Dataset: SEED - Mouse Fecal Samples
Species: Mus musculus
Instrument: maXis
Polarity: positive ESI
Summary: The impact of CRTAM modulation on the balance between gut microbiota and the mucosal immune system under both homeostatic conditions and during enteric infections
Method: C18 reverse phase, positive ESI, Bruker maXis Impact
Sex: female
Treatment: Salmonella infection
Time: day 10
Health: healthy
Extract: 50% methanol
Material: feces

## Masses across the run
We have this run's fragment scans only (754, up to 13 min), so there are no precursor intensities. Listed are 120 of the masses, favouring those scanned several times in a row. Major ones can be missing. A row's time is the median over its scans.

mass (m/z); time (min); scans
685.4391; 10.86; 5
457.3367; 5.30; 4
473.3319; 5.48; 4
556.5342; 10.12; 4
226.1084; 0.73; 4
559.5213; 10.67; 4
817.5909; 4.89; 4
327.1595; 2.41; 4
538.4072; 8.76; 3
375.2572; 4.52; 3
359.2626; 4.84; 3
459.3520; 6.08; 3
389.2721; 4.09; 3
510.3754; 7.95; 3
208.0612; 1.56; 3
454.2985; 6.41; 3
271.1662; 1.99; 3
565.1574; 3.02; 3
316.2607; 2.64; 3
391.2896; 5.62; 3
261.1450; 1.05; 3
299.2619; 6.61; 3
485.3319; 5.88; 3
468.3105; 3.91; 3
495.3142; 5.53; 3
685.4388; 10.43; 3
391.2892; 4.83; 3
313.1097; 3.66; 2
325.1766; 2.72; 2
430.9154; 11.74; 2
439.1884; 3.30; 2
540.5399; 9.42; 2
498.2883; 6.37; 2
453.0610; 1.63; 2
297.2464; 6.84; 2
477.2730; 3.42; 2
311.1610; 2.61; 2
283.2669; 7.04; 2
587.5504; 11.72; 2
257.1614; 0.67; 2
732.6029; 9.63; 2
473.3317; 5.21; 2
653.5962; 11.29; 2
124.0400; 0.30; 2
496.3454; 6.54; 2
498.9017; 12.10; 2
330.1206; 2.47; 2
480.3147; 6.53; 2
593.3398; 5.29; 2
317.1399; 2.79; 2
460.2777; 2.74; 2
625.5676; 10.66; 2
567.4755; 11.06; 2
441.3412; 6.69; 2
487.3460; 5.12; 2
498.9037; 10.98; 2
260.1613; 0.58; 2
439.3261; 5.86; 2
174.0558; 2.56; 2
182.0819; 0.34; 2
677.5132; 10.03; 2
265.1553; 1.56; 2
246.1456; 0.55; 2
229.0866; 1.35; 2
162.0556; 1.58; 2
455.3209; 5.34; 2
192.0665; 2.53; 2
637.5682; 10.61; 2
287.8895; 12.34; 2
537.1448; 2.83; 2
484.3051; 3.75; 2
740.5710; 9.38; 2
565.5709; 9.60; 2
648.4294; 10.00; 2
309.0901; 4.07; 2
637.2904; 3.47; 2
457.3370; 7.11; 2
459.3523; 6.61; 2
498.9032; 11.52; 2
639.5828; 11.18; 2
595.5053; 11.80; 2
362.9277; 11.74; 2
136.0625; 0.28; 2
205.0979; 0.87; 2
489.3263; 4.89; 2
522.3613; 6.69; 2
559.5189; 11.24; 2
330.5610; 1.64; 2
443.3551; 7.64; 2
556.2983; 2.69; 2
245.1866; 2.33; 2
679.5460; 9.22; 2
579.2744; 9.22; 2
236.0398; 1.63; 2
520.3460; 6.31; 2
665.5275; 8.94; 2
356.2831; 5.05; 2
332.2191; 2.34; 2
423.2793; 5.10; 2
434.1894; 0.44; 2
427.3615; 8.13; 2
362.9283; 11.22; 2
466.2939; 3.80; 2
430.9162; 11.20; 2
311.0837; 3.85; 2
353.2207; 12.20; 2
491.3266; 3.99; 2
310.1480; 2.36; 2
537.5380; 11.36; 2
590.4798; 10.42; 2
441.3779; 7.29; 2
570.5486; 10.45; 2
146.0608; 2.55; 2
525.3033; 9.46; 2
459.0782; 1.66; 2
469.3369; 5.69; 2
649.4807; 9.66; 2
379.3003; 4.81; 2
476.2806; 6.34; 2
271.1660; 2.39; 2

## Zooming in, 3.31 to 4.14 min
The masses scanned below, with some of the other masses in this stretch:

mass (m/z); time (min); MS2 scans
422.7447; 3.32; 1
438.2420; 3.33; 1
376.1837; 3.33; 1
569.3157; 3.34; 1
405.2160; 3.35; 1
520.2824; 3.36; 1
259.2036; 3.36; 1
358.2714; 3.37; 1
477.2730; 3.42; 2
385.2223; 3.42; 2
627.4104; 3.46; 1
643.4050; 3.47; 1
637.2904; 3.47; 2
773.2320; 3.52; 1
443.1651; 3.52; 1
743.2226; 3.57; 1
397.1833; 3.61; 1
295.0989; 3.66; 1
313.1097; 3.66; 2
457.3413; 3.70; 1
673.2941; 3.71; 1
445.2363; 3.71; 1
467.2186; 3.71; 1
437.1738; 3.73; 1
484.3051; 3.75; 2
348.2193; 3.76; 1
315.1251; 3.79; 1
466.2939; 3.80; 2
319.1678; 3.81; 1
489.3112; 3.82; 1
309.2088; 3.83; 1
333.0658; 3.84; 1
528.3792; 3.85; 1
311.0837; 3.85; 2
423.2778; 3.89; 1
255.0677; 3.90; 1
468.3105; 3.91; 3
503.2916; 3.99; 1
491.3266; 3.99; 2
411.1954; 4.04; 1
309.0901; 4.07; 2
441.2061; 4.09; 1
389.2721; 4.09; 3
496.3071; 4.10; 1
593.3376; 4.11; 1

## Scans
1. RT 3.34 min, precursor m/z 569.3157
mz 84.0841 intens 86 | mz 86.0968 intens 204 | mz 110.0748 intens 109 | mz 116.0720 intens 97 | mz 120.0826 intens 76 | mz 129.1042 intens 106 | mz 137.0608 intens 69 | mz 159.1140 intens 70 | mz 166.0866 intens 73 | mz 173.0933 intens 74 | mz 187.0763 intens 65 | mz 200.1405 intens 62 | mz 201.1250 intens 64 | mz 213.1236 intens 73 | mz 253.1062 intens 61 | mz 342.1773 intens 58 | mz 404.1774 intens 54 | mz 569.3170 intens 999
By mass alone: 129.1042 C6H13N2O+, 120.0826 C8H10N+, 116.0720 C5H10NO2+, 86.0968 C5H12N+. Commonly read as 120.0826 (phenylalanine immonium), 86.0968 (leucine or isoleucine immonium), though other structures fit.

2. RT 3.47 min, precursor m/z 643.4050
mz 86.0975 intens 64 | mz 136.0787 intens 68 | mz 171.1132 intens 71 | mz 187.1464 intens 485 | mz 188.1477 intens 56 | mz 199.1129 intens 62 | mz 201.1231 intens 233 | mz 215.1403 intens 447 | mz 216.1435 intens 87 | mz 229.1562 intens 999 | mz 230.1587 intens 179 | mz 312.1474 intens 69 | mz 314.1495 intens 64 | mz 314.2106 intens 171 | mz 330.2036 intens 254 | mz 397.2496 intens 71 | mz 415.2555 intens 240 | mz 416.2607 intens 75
By mass alone: 86.0975 C5H12N+.

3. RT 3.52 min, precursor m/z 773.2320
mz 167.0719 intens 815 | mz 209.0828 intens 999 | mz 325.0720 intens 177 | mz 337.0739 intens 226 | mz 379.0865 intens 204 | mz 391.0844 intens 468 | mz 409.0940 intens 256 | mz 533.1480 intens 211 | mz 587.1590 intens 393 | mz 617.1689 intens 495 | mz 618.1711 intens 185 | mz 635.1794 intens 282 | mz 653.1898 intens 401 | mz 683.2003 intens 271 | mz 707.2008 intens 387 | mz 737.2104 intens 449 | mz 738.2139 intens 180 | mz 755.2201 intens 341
Likely formula C37H40O18 ([M+H]+, ion C37H41O18+).
Ranked candidates for C37H40O18 [M+H]+:
- COc1cc(CCC(=O)OC2C(c3c(O)c(C4OC(CO)C(O)C(O)C4O)c(O)c4c(=O)cc(-c5ccc(O)cc5)oc34)OCC(O)C2O)cc(OC)c1O (in silico) (0.13)
- COc1cc(CCC(=O)OC2C(c3c(O)c(C4OCC(O)C(O)C4O)c(O)c4c(=O)cc(-c5ccc(O)cc5)oc34)OC(CO)C(O)C2O)cc(OC)c1O (in silico) (0.04)
- something else (0.83)

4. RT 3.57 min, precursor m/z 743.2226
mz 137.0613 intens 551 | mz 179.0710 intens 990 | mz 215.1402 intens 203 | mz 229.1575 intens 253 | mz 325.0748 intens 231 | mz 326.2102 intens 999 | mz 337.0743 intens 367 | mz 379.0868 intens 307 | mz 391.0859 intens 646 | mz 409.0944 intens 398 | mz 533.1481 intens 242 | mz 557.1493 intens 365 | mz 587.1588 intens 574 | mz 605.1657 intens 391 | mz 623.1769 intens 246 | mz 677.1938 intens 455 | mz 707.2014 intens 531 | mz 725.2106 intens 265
Precursor loses H2O to 725.2106, 2 H2O to 707.2014. Assigned ions: 391.0859 C22H15O7+, 179.0710 C10H11O3+. Tentative composition C36H39O17+.

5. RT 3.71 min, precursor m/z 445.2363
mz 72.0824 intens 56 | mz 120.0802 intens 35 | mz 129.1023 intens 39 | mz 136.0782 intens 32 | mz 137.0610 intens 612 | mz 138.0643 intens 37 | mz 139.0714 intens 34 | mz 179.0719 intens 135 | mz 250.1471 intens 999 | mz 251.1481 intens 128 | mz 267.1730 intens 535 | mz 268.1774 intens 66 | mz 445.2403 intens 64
Peaks explained: 267.1730 C14H23N2O3+, 250.1471 C14H20NO3+, 179.0719 C10H11O3+, 137.0610 C8H9O2+. Tentatively JBIR-94, COc1cc(CCC(=O)NCCCCNC(=O)CCc2ccc(O)c(OC)c2)ccc1O (C24H32N2O6, [M+H]+).
Ranked candidates for C24H32N2O6 [M+H]+:
- JBIR-94, COc1cc(CCC(=O)NCCCCNC(=O)CCc2ccc(O)c(OC)c2)ccc1O (0.64)
- something else (0.36)

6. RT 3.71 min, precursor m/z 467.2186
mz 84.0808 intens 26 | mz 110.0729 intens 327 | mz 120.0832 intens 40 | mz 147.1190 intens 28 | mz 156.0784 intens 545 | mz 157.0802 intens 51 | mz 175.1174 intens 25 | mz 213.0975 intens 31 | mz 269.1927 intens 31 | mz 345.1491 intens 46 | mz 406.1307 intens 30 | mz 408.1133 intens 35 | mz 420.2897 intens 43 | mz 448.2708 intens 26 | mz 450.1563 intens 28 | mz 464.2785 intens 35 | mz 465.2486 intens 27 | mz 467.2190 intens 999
Comes out with scan 5, and together they fit one molecule, C24H32N2O6, as [M+H]+ there and [M+Na]+ here. Tentatively JBIR-94, COc1cc(CCC(=O)NCCCCNC(=O)CCc2ccc(O)c(OC)c2)ccc1O (C24H32N2O6, [M+Na]+). Another ion of the same compound would help confirm this.

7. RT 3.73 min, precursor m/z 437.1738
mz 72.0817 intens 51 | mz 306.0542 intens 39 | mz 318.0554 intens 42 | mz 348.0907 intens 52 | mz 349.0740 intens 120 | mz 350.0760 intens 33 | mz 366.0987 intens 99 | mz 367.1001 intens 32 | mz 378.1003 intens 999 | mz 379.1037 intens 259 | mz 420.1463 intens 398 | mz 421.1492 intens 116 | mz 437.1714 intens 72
Precursor loses NH3 to 420.1463, C3H9N to 378.1003. By mass alone: 72.0817 C4H10N+. Tentative formulas, best first: C24H25N2O6+ 0.79; C16H29N4O8S+ 0.09.

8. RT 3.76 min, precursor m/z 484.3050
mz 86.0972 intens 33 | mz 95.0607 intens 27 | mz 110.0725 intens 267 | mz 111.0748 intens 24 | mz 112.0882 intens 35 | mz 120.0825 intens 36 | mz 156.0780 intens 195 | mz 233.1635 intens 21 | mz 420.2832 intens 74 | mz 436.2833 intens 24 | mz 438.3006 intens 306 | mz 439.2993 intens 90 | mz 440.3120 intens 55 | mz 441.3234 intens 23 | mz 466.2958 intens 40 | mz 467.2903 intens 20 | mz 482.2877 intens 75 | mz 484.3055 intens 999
Precursor loses H2O to 466.2958, CH2O2 to 438.3006. By mass alone: 120.0825 C8H10N+, 95.0607 C5H7N2+, 86.0972 C5H12N+. Tentative formulas, best first: C24H42N3O7+ 0.52. If right, neutral C24H41N3O7, [M+H]+.

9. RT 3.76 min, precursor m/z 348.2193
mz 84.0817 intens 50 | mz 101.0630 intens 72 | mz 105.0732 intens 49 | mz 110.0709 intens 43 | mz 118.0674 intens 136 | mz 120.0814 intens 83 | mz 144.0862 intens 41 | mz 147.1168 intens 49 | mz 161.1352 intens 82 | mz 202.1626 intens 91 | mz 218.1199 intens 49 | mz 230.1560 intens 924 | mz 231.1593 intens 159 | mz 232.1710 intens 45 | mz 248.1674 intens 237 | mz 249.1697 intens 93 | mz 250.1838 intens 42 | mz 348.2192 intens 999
The ion is C20H30NO4+.

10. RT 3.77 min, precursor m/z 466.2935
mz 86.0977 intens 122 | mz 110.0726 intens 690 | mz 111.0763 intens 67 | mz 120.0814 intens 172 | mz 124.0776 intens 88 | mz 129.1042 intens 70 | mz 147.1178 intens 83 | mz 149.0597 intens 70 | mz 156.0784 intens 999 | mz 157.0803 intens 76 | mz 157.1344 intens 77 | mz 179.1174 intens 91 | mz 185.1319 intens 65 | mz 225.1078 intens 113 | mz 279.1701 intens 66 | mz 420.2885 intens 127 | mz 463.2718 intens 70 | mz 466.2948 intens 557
Precursor loses CH2O2 to 420.2885. By mass alone: 147.1178 C11H15+, 129.1042 C6H13N2O+, 124.0776 C7H10NO+, 120.0814 C8H10N+, 86.0977 C5H12N+. Commonly read as 120.0814 (phenylalanine immonium), though other structures fit.

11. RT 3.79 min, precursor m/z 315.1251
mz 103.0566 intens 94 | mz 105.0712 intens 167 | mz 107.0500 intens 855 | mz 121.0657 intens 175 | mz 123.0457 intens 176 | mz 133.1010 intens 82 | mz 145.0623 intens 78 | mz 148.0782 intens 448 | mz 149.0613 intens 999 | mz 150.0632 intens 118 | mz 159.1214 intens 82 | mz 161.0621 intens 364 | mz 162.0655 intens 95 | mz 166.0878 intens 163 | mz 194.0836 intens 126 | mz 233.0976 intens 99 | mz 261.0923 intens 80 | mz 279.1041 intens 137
Precursor loses 2 H2O to 279.1041. Fragment formulas: 279.1041 C18H15O3+, 149.0613 C9H9O2+, 123.0457 C7H7O2+, 121.0657 C8H9O+, 107.0500 C7H7O+, 105.0712 C8H9+. Tentatively 5-Hydroxyenterolactone, O=C1OCC(Cc2cccc(O)c2)C1Cc1cc(O)cc(O)c1 or a related isomer (C18H18O5, [M+H]+).
Ranked candidates for C18H18O5 [M+H]+:
- 5-Hydroxyenterolactone, O=C1OCC(Cc2cccc(O)c2)C1Cc1cc(O)cc(O)c1 (0.15)
- 4-Hydroxyenterolactone, O=C1OCC(Cc2cccc(O)c2)C1Cc1ccc(O)c(O)c1 (0.05)
- 7-Hydroxyenterolactone, O=C1OCC(Cc2cccc(O)c2)C1C(O)c1cccc(O)c1 (0.05)
- 2-Hydroxyenterolactone, O=C1OCC(Cc2cccc(O)c2)C1Cc1cccc(O)c1O (0.05)
- 6'-Hydroxyenterolactone, O=C1OCC(Cc2cc(O)ccc2O)C1Cc1cccc(O)c1 (0.04)
- something else (0.66)

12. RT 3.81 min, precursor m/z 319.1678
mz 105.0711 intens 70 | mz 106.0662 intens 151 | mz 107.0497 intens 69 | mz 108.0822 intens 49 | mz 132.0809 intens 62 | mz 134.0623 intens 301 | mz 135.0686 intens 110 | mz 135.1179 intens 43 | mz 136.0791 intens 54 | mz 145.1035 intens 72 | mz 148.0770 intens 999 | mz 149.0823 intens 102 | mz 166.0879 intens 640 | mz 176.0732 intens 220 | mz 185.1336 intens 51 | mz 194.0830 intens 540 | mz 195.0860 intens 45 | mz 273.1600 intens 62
Fragments: 194.0830 C10H12NO3+, 166.0879 C9H12NO2+, 148.0770 C9H10NO+, 106.0662 C7H8N+. Likely formula C17H22N2O4 ([M+H]+, ion C17H23N2O4+).

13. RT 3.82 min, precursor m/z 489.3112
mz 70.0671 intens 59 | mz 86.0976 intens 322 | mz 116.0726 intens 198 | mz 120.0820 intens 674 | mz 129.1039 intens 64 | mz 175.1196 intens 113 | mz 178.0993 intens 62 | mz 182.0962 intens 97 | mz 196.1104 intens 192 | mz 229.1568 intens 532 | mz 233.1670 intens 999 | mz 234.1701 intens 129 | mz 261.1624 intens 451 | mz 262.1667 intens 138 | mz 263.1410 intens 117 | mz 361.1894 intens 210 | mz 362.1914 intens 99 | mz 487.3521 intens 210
Likely formula C26H40N4O5 ([M+H]+, ion C26H41N4O5+). This scan alone may not settle the call.

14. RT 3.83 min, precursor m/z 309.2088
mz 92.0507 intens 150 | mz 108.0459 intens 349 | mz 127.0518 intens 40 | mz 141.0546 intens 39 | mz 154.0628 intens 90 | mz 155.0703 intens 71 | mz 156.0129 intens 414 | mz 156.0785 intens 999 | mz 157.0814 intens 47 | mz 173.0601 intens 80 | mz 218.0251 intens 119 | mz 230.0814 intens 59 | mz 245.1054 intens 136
By mass alone: 108.0459 C6H6NO+, 92.0507 C6H6N+.

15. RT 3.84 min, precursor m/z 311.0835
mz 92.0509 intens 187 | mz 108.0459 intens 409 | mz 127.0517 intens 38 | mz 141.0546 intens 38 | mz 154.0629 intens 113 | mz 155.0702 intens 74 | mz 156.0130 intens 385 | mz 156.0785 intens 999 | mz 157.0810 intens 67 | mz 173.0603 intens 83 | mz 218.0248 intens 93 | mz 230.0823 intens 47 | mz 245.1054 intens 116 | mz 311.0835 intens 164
Fragment formulas: 156.0785 C6H10N3O2+, 108.0459 C6H6NO+. [M+H]+ of C12H14N4O4S, probably Sulfadimethoxine, COc1cc(NS(=O)(=O)c2ccc(N)cc2)nc(OC)n1.
Ranked candidates for C12H14N4O4S [M+H]+:
- Sulfadimethoxine, COc1cc(NS(=O)(=O)c2ccc(N)cc2)nc(OC)n1 (0.79)
- sulphamoprine, COc1cc(OC)nc(NS(=O)(=O)c2ccc(N)cc2)n1 (0.09)
- Sulfadoxine, COc1ncnc(NS(=O)(=O)c2ccc(N)cc2)c1OC (0.05)
- something else (0.07)

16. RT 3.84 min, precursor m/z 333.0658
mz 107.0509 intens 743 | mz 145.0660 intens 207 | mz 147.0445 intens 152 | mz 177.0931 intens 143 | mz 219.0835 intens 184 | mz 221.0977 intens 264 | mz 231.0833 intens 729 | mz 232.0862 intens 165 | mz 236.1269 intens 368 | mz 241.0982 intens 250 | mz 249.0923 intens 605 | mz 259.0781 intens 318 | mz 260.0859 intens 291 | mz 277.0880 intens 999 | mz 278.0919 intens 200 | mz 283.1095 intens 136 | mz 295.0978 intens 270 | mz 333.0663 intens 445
Elutes with scan 15, and the two masses fit one molecule, C12H14N4O4S, as [M+H]+ there and [M+Na]+ here. That would make the ion C12H14N4NaO4S+.

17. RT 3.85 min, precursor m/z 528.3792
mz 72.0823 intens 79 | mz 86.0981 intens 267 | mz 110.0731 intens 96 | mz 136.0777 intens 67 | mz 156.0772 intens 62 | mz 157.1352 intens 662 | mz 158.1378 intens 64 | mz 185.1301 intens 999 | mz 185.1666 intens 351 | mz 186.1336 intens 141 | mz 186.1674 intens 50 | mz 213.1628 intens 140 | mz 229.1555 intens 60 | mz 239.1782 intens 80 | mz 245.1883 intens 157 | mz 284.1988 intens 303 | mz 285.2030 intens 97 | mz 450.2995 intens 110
Fragment formulas: 185.1666 C10H21N2O+, 185.1301 C9H17N2O2+, 157.1352 C8H17N2O+. Likely formula C26H49N5O6 ([M+H]+, ion C26H50N5O6+).

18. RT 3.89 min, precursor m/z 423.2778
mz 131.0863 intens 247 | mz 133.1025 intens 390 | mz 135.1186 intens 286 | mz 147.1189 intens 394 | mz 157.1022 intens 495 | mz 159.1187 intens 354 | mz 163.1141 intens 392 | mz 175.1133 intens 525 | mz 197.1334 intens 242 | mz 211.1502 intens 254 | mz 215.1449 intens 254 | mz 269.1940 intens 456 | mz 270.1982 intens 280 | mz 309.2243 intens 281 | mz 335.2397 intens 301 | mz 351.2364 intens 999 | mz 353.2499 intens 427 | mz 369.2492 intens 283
Assigned product ions: 351.2364 C24H31O2+, 175.1133 C12H15O+, 157.1022 C12H13+, 147.1189 C11H15+. Likely formula C24H38O6 ([M+H]+, ion C24H39O6+). Likely class: Steroids and steroid derivatives.

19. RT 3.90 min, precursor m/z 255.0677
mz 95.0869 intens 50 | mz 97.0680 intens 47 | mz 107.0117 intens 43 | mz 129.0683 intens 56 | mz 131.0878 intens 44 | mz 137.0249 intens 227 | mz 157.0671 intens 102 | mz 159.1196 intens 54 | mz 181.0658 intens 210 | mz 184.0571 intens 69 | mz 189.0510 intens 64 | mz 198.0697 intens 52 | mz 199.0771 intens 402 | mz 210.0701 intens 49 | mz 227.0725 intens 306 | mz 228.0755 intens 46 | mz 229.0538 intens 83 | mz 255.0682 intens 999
Precursor loses CO to 227.0725. Fragment formulas: 227.0725 C14H11O3+, 199.0771 C13H11O2+, 181.0658 C13H9O+, 157.0671 C11H9O+, 137.0249 C7H5O3+. Likely formula C15H10O4 ([M+H]+, ion C15H11O4+).
Ranked candidates for C15H10O4 [M+H]+:
- Daidzein, O=c1c(-c2ccc(O)cc2)coc2cc(O)ccc12 (0.11)
- Hispidol, O=C1C(=Cc2ccc(O)cc2)Oc2cc(O)ccc21 (0.05)
- 5,4'-Dihydroxyisoflavone, O=c1c(-c2ccc(O)cc2)coc2cccc(O)c12 (0.04)
- something else (0.80)

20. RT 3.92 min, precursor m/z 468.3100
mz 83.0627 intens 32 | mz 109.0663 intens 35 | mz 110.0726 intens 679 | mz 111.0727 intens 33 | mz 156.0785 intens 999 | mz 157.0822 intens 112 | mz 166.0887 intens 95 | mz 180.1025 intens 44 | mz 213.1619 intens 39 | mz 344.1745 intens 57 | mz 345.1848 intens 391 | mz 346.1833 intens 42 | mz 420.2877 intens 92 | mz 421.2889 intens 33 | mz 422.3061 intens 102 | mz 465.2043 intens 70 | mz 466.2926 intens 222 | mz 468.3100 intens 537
Precursor loses CH2O2 to 422.3061. Likely formula C24H41N3O6 ([M+H]+, ion C24H42N3O6+). Likely class: Carboxylic acids and derivatives. This scan alone may not settle the call.

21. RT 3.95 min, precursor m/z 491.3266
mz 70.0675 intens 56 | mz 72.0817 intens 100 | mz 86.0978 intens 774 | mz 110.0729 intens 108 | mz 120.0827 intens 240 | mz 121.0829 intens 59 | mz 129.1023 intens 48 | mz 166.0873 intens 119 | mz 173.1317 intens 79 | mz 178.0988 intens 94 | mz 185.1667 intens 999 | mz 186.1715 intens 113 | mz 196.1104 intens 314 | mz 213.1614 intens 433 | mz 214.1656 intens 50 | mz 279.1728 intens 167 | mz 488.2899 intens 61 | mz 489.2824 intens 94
Fragment formulas: 213.1614 C11H21N2O2+, 185.1667 C10H21N2O+, 86.0978 C5H12N+. Tentatively CC(C)CC(N)C(=O)NC(CC(C)C)C(=O)NC(C(=O)NC(Cc1ccccc1)C(=O)O)C(C)C or a related isomer (C26H42N4O5, [M+H]+).

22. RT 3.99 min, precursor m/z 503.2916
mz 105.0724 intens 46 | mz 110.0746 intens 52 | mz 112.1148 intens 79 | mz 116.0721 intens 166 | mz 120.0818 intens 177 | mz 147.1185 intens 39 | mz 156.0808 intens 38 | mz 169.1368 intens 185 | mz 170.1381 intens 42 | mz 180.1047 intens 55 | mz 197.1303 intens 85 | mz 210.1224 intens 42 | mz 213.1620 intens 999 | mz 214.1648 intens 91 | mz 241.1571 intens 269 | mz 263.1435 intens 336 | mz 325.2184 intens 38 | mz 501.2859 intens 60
Likely formula C26H38N4O6 ([M+H]+, ion C26H39N4O6+).

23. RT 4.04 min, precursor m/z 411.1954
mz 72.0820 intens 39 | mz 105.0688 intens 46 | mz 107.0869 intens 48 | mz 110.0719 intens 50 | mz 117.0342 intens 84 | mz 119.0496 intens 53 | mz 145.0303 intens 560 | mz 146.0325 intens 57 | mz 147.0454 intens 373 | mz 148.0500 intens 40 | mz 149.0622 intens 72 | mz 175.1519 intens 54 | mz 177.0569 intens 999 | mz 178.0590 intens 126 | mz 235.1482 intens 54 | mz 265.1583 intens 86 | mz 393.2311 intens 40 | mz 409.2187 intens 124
Tentatively COc1cc(C=CC(=O)NCCCCNC(=O)C=Cc2ccc(O)cc2)ccc1O (C23H26N2O5, [M+H]+). Likely class: Cinnamic acids and derivatives.
Ranked candidates for C23H26N2O5 [M+H]+:
- COc1cc(C=CC(=O)NCCCCNC(=O)C=Cc2ccc(O)cc2)ccc1O (0.70)
- Coumaroyl feruloylputrescine, COc1cc(C=CC(=O)N(CCCCN)C(=O)C=Cc2ccc(O)cc2)ccc1O (0.04)
- something else (0.26)

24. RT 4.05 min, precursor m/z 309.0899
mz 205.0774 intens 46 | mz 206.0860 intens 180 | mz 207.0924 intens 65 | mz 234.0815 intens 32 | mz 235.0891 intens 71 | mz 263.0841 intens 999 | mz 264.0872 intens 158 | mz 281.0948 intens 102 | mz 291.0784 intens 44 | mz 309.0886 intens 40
Precursor loses CO to 281.0948, CH2O2 to 263.0841. Fragments: 281.0948 C16H13N2O3+, 263.0841 C16H11N2O2+, 235.0891 C15H11N2O+, 207.0924 C14H11N2+. [M+H]+ of C17H12N2O4, probably Flazin, O=C(O)c1cc2c([nH]c3ccccc32)c(-c2ccc(CO)o2)n1.
Ranked candidates for C17H12N2O4 [M+H]+:
- Flazin, O=C(O)c1cc2c([nH]c3ccccc32)c(-c2ccc(CO)o2)n1 (0.81)
- something else (0.19)

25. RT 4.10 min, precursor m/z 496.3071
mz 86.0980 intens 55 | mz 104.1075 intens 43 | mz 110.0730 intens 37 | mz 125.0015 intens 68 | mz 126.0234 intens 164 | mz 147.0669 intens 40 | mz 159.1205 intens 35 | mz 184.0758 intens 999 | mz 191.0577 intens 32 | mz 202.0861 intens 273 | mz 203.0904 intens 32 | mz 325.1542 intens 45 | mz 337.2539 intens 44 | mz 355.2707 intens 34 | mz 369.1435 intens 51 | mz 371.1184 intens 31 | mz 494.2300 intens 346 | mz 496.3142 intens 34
A weak lead: PC 15:0, C23H46NO8P, [M+H]+.

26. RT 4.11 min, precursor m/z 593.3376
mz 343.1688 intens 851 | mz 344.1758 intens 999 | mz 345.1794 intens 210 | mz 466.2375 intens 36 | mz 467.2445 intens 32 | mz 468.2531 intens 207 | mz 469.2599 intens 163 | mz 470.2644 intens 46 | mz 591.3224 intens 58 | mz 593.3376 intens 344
Likely formula C33H44N4O6 ([M+H]+, ion C33H45N4O6+).
Ranked candidates for C33H44N4O6 [M+H]+:
- CCC1=C(C)C(=O)NC1CC1=NC(=Cc2[nH]c(CC3NC(=O)C(CC)C3C)c(C)c2CCC(=O)O)C(CCC(=O)O)=C1C (in silico) (0.12)
- CCC=C(C)C(Cc1[nH]c(C=C2N=C(CC3NC(=O)C(C)=C3CC)C(C)=C2CCC(=O)O)c(CCC(=O)O)c1C)NC=O (0.04)
- something else (0.84)

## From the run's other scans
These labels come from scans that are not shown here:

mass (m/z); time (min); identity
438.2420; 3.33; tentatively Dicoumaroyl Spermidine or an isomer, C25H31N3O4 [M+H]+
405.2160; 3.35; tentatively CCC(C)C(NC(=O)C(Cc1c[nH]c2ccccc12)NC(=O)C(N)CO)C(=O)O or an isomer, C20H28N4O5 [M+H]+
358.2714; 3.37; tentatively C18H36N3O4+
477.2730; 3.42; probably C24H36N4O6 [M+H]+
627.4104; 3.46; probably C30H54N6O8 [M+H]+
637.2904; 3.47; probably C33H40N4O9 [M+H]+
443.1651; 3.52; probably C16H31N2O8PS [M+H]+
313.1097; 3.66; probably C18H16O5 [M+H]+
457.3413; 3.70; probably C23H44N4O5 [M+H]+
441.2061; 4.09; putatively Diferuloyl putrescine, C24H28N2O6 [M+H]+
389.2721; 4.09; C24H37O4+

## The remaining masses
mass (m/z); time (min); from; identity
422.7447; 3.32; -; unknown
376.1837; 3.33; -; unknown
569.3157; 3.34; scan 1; unknown
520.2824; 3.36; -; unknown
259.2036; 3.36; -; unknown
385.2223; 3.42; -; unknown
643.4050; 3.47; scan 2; unknown
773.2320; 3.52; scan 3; probably C37H40O18 [M+H]+
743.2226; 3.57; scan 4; tentatively C36H39O17+
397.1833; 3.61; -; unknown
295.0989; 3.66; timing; probably [M+H-H2O]+ of the molecule that gives 313.1097 (C18H16O5)
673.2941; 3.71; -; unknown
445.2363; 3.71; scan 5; tentatively JBIR-94, C24H32N2O6 [M+H]+
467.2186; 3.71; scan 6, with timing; probably [M+Na]+ of the molecule that gives 445.2363 (tentatively JBIR-94)
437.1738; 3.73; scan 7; unknown
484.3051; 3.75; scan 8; unknown
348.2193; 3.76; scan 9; C20H30NO4+
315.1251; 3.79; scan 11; tentatively 5-Hydroxyenterolactone or an isomer, C18H18O5 [M+H]+
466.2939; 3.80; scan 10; unknown
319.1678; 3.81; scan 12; probably C17H22N2O4 [M+H]+
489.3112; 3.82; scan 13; probably C26H40N4O5 [M+H]+
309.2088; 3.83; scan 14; unknown
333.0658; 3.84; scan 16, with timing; probably [M+Na]+ of the molecule that gives 311.0837 (likely Sulfadimethoxine), often an added standard
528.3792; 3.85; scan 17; probably C26H49N5O6 [M+H]+
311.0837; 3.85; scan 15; likely Sulfadimethoxine, C12H14N4O4S [M+H]+, often an added standard
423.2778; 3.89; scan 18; probably C24H38O6 [M+H]+
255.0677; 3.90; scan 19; probably C15H10O4 [M+H]+
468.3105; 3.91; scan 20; probably C24H41N3O6 [M+H]+
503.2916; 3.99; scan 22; probably C26H38N4O6 [M+H]+
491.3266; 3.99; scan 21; tentatively CC(C)CC(N)C(=O)NC(CC(C)C)C(=O)NC(C(=O)NC(Cc1ccccc1)C(=O)O)C(C)C or an isomer, C26H42N4O5 [M+H]+
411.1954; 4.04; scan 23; tentatively COc1cc(C=CC(=O)NCCCCNC(=O)C=Cc2ccc(O)cc2)ccc1O, C23H26N2O5 [M+H]+
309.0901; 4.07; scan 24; likely Flazin, C17H12N2O4 [M+H]+
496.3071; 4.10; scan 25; tentatively PC 15:0, C23H46NO8P [M+H]+
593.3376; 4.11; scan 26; probably C33H44N4O6 [M+H]+

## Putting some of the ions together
- At 3.66 min, 2 masses probably come from one molecule, C18H16O5: 313.1097 [M+H]+ and 295.0989 [M+H-H2O]+.
- At 3.71 min, 2 masses probably come from one molecule, tentatively JBIR-94 (C24H32N2O6): 445.2363 [M+H]+ and 467.2186 [M+Na]+.
- At 3.85 min, 2 masses probably come from one molecule, likely Sulfadimethoxine (C12H14N4O4S), often an added standard: 311.0837 [M+H]+ and 333.0658 [M+Na]+.